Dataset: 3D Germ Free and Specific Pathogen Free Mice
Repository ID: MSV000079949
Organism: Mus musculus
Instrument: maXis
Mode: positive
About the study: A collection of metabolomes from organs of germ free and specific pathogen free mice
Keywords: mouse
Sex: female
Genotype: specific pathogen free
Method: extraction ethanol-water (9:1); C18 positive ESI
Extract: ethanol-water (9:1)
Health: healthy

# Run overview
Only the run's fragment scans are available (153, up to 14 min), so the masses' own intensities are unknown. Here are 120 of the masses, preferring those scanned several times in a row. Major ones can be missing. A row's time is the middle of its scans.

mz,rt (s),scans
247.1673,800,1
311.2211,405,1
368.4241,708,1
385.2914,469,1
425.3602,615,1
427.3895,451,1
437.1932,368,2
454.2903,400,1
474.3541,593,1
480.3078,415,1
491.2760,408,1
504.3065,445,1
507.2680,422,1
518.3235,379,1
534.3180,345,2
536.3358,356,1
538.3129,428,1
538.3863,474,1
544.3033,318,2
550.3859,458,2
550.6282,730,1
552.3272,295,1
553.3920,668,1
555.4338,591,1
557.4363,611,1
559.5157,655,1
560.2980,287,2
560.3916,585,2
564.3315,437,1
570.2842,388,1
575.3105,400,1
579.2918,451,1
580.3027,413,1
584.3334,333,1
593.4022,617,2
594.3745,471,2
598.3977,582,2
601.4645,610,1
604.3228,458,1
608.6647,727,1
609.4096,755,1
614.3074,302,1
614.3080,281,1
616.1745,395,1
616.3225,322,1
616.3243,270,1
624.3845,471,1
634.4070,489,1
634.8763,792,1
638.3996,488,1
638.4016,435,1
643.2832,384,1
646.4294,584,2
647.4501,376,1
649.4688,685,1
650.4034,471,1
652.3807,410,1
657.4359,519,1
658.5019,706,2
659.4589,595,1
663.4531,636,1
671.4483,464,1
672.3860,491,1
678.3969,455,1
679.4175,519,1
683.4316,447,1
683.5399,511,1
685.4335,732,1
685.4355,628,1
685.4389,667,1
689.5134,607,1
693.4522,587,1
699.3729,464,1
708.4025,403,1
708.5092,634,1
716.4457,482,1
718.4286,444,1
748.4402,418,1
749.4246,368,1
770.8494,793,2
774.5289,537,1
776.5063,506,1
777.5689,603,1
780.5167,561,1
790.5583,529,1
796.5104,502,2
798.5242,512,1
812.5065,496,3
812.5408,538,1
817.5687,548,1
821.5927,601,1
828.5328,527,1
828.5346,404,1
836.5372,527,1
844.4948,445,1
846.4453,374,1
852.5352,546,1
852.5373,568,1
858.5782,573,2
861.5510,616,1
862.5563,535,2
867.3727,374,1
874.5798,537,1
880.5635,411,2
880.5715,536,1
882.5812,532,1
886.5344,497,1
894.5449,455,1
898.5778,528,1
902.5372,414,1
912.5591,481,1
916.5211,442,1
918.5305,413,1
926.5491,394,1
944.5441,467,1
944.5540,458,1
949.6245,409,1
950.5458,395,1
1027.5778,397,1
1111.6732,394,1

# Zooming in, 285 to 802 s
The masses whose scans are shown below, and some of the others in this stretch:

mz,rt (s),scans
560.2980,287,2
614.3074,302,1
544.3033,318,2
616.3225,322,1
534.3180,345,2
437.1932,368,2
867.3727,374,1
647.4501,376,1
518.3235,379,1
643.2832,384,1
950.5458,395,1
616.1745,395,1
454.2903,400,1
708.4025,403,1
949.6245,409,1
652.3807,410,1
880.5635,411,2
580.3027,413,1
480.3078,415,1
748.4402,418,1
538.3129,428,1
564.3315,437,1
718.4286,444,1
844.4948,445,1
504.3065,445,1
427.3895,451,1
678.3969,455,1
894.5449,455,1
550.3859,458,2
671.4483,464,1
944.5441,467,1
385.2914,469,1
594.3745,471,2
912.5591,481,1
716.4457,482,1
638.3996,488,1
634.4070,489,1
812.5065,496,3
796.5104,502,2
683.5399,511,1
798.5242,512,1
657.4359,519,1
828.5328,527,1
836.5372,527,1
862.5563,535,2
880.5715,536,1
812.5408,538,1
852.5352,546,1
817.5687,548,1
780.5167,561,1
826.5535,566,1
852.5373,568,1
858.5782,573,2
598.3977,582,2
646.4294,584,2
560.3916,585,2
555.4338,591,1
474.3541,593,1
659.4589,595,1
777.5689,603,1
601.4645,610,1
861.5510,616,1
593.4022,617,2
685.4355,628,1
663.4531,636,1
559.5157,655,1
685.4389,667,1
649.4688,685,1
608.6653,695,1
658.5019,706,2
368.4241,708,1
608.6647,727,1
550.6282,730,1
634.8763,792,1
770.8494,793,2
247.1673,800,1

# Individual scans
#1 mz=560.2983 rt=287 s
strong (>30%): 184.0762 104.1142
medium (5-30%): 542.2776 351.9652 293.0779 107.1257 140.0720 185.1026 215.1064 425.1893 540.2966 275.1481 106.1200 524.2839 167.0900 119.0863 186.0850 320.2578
Low-mass fragments fit 119.0863 C9H11+.

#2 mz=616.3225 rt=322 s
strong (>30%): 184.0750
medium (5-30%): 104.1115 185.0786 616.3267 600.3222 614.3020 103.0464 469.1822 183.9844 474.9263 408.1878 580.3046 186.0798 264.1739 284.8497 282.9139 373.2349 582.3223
Best ion formula, uncertain: C30H51NO10P+.
Fragment ions:
373.2349 C16H38O7P+
580.3046 C30H47NO8P+ loss of 2 H2O
616.3267 precursor

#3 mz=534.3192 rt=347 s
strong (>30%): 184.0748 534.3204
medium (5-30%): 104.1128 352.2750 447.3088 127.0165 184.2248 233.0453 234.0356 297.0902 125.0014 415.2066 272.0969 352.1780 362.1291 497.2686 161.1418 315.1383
Best ion formula, uncertain: C26H49NO8P+. A better scan would help confirm this.

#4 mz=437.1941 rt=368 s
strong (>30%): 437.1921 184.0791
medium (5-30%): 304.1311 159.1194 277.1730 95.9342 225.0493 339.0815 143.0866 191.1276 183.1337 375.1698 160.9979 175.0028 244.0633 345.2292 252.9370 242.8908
Best ion formula, uncertain: C24H30NaO6+. A better scan would help confirm this. Much of the strong signal is not assigned to this ion.

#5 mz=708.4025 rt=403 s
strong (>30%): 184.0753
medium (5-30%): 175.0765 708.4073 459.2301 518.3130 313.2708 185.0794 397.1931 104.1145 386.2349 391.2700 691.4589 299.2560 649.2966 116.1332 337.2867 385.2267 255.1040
Formula C41H50FN7O3 ([M+H]+), rings plus double bonds: 20. No structure assigned.
Fragment ions:
175.0765 C8H12FO3+
255.1040 C14H12FN4+
299.2560 C14H31N6O+
313.2708 C15H33N6O+
391.2700 C21H35N4O3+
518.3130 C30H40N5O3+
708.4073 precursor

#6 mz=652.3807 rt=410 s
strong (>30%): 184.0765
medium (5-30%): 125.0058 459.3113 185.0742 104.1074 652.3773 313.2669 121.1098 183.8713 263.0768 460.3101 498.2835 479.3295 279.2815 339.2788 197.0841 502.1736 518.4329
Best ion formula, uncertain: C31H59NO11P+.
Fragment ions:
104.1074 C5H14NO+
263.0768 C10H15O8+
459.3113 C28H43O5+
479.3295 C28H48O4P+
498.2835 C22H45NO9P+
652.3773 precursor

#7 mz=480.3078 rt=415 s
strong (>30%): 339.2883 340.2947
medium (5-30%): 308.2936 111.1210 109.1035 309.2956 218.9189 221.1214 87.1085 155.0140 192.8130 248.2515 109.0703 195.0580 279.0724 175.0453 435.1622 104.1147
Level 3: LPE 18:1 | C23H46NO7P | [M+H]+.
Fragment ions:
308.2936 C20H38NO+
339.2883 C21H39O3+

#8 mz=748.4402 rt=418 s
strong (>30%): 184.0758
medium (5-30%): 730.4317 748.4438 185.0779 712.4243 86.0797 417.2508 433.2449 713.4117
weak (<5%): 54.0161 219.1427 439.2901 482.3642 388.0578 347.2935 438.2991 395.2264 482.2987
Formula only (level 4): C48H56F3N3O, [M+H]+.
Fragment ions:
417.2508 C25H32F3N2+
439.2901 C28H37F2N2+
713.4117 C48H52F3N2+ loss of H2O + NH3
730.4317 C48H55F3N3+ loss of H2O
748.4438 precursor

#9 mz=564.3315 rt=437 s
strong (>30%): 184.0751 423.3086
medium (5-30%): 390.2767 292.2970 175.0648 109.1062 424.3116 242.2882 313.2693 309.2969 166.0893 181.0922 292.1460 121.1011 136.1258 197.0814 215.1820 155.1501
Best ion formula, uncertain: C27H51NO9P+.
Fragment ions:
121.1011 C9H13+
197.0814 C10H13O4+
390.2767 C20H41NO4P+
423.3086 C25H43O5+

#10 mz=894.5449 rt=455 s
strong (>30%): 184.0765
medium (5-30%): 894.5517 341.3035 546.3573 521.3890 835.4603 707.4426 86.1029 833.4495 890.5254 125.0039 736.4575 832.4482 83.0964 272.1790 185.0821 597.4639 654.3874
Best ion formula, uncertain: C48H81NO12P+. Class: Glycerophospholipids.
Fragment ions:
341.3035 C21H41O3+
546.3573 C28H53NO7P+
597.4639 C35H66O5P+
736.4575 C40H67NO9P+
894.5517 precursor

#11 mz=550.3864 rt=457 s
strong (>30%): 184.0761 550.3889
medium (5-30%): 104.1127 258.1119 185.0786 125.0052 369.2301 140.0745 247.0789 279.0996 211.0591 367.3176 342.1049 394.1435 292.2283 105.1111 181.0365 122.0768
Tentatively the lipid LPC 20:1 (C28H56NO7P, [M+H]+).
Fragment ions:
279.0996 C11H20O6P+
292.2283 C18H30NO2+
550.3889 precursor

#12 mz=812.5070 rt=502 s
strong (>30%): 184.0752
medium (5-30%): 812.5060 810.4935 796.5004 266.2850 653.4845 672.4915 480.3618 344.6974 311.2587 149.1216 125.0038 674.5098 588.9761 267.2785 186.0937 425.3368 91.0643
Best ion formula, uncertain: C41H76NNaO11P+. This ion alone may not settle the call.
Fragment ions:
266.2850 C18H36N+
311.2587 C19H35O3+
480.3618 C28H51NO3P+
672.4915 C35H72NNaO7P+
812.5060 precursor

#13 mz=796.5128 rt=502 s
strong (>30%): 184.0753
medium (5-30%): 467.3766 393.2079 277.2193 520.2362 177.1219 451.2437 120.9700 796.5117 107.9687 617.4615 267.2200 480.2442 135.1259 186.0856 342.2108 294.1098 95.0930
Tentatively the lipid PS 37:5 (C43H74NO10P, [M+H]+).
Fragment ions:
294.1098 C11H21NO6P+
393.2079 C25H29O4+
451.2437 C21H40O8P+
467.3766 C31H49NO2+•
796.5117 precursor

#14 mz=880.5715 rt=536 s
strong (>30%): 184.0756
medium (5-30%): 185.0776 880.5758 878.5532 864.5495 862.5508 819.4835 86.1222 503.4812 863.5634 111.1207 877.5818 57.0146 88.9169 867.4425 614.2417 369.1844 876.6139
Likely formula C48H82NO11P ([M+H]+, ion C48H83NO11P+).
Fragment ions:
503.4812 C34H63O2+
880.5758 precursor

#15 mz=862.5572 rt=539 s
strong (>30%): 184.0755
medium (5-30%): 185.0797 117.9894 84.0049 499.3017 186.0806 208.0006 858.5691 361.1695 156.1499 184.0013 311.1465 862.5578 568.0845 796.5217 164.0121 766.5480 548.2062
Elutes with scan 14, and together they fit one molecule, C48H82NO11P, as [M+H]+ there and [M+H-H2O]+ here. The ion is then C48H81NO10P+.
Fragment ions:
184.0013 C3H7NO6P+
208.0006 C5H7NO6P+
499.3017 C23H48O9P+
862.5578 precursor
Ranked candidates for C48H80NO10P [M+H]+:
CCC=CCC=CCC(O)C=CC=CCC=CCCCC(=O)OC(COC(=O)CCCCCCCCCCc1oc(CCC)c(C)c1C)COP(=O)([O-])OCC[N+](C)(C)C: 0.04
CCC=CC(O)CC=CC=CCC=CCC=CCCCC(=O)OC(COC(=O)CCCCCCCCCCc1oc(CCC)c(C)c1C)COP(=O)([O-])OCC[N+](C)(C)C: 0.03
other: 0.93

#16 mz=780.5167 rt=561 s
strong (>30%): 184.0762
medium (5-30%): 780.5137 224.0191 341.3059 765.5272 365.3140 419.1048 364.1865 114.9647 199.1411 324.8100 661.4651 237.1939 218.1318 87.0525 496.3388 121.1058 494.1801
Probably PS O-37:6, C43H74NO9P, as [M+H]+.
Fragment ions:
224.0191 C9H6NO6+
341.3059 C21H41O3+
364.1865 C16H31NO6P+
496.3388 C24H51NO7P+
780.5137 precursor

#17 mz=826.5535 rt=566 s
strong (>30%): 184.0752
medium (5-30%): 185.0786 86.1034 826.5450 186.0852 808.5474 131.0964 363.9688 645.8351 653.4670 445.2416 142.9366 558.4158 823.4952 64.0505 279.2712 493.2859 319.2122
Best ion formula, uncertain: C45H81NO10P+. A better scan would help confirm this.
Fragment ions:
319.2122 C16H31O6+
808.5474 C45H79NO9P+ loss of H2O

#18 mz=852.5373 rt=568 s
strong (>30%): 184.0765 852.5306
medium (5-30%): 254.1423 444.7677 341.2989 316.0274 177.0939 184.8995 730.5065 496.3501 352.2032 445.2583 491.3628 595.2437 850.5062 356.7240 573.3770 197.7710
Best ion formula, uncertain: C46H79NO11P+.
Fragment ions:
352.2032 C19H31NO3P+
491.3628 C30H52O3P+
852.5306 precursor

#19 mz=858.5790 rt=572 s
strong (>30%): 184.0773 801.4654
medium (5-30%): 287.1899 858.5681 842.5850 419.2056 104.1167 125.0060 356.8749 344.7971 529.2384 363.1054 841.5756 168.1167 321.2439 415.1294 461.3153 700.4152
Best ion formula, uncertain: C46H85NO11P+. A better scan would help confirm this.

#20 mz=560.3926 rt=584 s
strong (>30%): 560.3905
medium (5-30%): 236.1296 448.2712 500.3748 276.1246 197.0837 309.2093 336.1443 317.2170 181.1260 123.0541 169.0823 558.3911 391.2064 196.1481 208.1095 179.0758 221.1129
Best ion formula, uncertain: C31H55NNaO6+. A better scan would help confirm this.

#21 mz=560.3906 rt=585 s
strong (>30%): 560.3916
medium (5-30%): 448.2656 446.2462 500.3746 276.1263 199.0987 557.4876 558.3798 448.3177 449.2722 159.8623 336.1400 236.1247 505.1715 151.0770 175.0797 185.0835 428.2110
Best ion formula, uncertain: C31H55NNaO6+. A better scan would help confirm this.

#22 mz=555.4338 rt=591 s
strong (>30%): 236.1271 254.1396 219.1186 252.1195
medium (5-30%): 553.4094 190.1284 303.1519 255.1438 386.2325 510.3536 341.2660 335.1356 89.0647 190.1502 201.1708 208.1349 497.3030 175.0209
Best ion formula, uncertain: C31H59N2O6+. This ion alone may not settle the call.

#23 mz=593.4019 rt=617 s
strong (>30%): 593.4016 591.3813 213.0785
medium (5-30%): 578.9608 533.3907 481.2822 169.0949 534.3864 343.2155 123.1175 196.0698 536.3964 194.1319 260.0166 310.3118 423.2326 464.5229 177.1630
Best ion formula, uncertain: C32H58NaO8+. A better scan would help confirm this.

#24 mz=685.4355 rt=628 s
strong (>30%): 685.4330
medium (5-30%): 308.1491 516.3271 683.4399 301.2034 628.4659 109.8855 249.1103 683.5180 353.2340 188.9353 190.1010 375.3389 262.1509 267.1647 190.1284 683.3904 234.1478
Ion formula C42H63NaO4P+; adduct and structure open. This ion alone may not settle the call.

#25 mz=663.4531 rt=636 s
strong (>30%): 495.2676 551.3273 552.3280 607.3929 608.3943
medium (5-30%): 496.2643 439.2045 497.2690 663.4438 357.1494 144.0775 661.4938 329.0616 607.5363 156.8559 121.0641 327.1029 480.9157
[M+H]+ of C42H63O4P; probably Tris(2,4-di-tert-butylphenyl)phosphate, CC(C)(C)c1ccc(OP(=O)(Oc2ccc(C(C)(C)C)cc2C(C)(C)C)Oc2ccc(C(C)(C)C)cc2C(C)(C)C)c(C(C)(C)C)c1 or a near isomer.
Fragment ions:
121.0641 C8H9O+
439.2045 C26H32O4P+
495.2676 C30H40O4P+
551.3273 C34H48O4P+
607.3929 C38H56O4P+ loss of C4H8
Ranked candidates for C42H63O4P [M+H]+:
Tris(2,4-di-tert-butylphenyl)phosphate, CC(C)(C)c1ccc(OP(=O)(Oc2ccc(C(C)(C)C)cc2C(C)(C)C)Oc2ccc(C(C)(C)C)cc2C(C)(C)C)c(C(C)(C)C)c1: 0.43
tris(2,6-ditert-butylphenyl) phosphate, CC(C)(C)c1cccc(C(C)(C)C)c1OP(=O)(Oc1c(C(C)(C)C)cccc1C(C)(C)C)Oc1c(C(C)(C)C)cccc1C(C)(C)C: 0.05
other: 0.52

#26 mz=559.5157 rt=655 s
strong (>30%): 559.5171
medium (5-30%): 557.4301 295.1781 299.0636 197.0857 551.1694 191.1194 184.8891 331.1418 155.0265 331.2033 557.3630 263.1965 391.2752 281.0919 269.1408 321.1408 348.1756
Best ion formula, uncertain: C34H68N2NaO2+. This ion alone may not settle the call. Much of the strong signal is not assigned to this ion.

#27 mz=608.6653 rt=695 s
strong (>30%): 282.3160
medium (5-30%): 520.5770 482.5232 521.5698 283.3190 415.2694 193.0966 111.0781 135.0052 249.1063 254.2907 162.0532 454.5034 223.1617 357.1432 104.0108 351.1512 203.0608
Best ion formula, uncertain: C41H86NO+. A better scan would help confirm this. Much of the strong signal is not assigned to this ion.

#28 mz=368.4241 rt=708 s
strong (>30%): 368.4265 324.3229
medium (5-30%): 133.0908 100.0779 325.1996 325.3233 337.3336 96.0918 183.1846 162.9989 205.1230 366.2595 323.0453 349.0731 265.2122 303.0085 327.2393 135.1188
Best ion formula, uncertain: C25H54N+. A better scan would help confirm this. Much of the strong signal is not assigned to this ion.

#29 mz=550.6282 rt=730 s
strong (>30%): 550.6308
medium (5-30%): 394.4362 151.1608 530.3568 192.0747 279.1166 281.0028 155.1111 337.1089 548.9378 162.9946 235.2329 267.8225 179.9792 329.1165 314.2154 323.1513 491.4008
Best ion formula, uncertain: C38H80N+. Much of the strong signal is not assigned to this ion.

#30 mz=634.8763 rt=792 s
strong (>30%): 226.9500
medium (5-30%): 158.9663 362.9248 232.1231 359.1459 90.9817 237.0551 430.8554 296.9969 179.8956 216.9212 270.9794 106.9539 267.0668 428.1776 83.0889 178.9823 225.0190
Likely salt cluster ion. A better scan would help confirm this.

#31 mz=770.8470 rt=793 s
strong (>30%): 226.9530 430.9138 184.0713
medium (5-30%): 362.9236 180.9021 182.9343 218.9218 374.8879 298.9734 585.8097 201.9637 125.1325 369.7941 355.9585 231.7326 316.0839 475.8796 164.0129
Likely salt cluster ion. A better scan would help confirm this.

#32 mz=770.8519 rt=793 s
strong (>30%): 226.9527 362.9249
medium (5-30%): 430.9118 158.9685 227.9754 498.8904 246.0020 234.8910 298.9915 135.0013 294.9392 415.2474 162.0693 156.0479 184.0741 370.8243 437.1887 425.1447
Likely salt cluster ion. A better scan would help confirm this.

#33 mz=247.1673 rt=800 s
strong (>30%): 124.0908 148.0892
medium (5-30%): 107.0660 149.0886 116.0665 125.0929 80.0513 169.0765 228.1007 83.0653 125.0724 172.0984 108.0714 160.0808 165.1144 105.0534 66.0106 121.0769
Best ion formula, uncertain: C12H19N6+. A better scan would help confirm this. Much of the strong signal is not assigned to this ion.

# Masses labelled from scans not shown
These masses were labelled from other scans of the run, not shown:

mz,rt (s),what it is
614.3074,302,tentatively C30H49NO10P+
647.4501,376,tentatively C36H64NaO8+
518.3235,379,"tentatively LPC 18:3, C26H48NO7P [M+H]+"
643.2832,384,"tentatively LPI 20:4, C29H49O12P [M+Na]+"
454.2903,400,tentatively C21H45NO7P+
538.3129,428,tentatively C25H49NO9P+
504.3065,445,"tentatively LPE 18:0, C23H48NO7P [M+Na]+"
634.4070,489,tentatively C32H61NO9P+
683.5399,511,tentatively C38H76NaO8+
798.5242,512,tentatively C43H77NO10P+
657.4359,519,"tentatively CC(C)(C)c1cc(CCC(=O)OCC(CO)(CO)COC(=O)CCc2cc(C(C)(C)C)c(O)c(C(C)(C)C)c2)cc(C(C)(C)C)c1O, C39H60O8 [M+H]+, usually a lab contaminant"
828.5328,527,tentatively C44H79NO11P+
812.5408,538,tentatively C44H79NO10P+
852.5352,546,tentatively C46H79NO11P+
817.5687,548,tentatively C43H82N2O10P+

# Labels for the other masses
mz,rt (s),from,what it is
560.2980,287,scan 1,unknown
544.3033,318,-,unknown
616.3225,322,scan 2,tentatively C30H51NO10P+
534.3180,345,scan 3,tentatively C26H49NO8P+
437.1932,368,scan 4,tentatively C24H30NaO6+ (the spectrum may be mixed)
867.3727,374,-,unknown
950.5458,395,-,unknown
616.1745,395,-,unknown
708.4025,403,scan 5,probably C41H50FN7O3 [M+H]+
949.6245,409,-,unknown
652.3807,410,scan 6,tentatively C31H59NO11P+
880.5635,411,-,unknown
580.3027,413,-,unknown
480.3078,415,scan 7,"LPE 18:1, C23H46NO7P [M+H]+"
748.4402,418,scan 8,probably C48H56F3N3O [M+H]+
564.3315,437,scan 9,tentatively C27H51NO9P+
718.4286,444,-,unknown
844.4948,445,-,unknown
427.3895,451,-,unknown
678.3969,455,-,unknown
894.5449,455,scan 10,tentatively C48H81NO12P+
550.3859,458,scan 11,"tentatively LPC 20:1, C28H56NO7P [M+H]+"
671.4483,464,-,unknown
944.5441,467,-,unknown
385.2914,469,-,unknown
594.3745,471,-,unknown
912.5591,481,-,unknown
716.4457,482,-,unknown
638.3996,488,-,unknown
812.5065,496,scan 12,tentatively C41H76NNaO11P+
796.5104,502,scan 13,"tentatively PS 37:5, C43H74NO10P [M+H]+"
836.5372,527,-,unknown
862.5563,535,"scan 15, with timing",probably [M+H-H2O]+ of the molecule that gives 880.5715 (C48H82NO11P)
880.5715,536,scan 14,probably C48H82NO11P [M+H]+
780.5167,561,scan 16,"likely PS O-37:6, C43H74NO9P [M+H]+"
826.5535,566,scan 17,tentatively C45H81NO10P+
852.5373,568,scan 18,tentatively C46H79NO11P+
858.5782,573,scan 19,tentatively C46H85NO11P+
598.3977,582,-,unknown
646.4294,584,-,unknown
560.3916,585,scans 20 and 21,tentatively C31H55NNaO6+
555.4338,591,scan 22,tentatively C31H59N2O6+
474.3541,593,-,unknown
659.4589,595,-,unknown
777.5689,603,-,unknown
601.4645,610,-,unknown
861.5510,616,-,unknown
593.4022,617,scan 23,tentatively C32H58NaO8+
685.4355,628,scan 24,probably C42H63NaO4P+
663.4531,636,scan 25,"likely Tris(2,4-di-tert-butylphenyl)phosphate or an isomer, C42H63O4P [M+H]+, usually a lab contaminant"
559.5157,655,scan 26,tentatively C34H68N2NaO2+ (the spectrum may be mixed)
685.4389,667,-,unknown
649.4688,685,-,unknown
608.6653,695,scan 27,tentatively C41H86NO+ (the spectrum may be mixed)
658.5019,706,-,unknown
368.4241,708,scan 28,tentatively C25H54N+ (the spectrum may be mixed)
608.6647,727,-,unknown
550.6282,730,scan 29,tentatively C38H80N+ (the spectrum may be mixed)
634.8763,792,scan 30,probably a salt cluster ion
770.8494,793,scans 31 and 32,probably a salt cluster ion
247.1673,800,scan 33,tentatively C12H19N6+ (the spectrum may be mixed)

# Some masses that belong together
- At 536 s, 2 masses probably come from one molecule, C48H82NO11P: 880.5715 [M+H]+ and 862.5563 [M+H-H2O]+.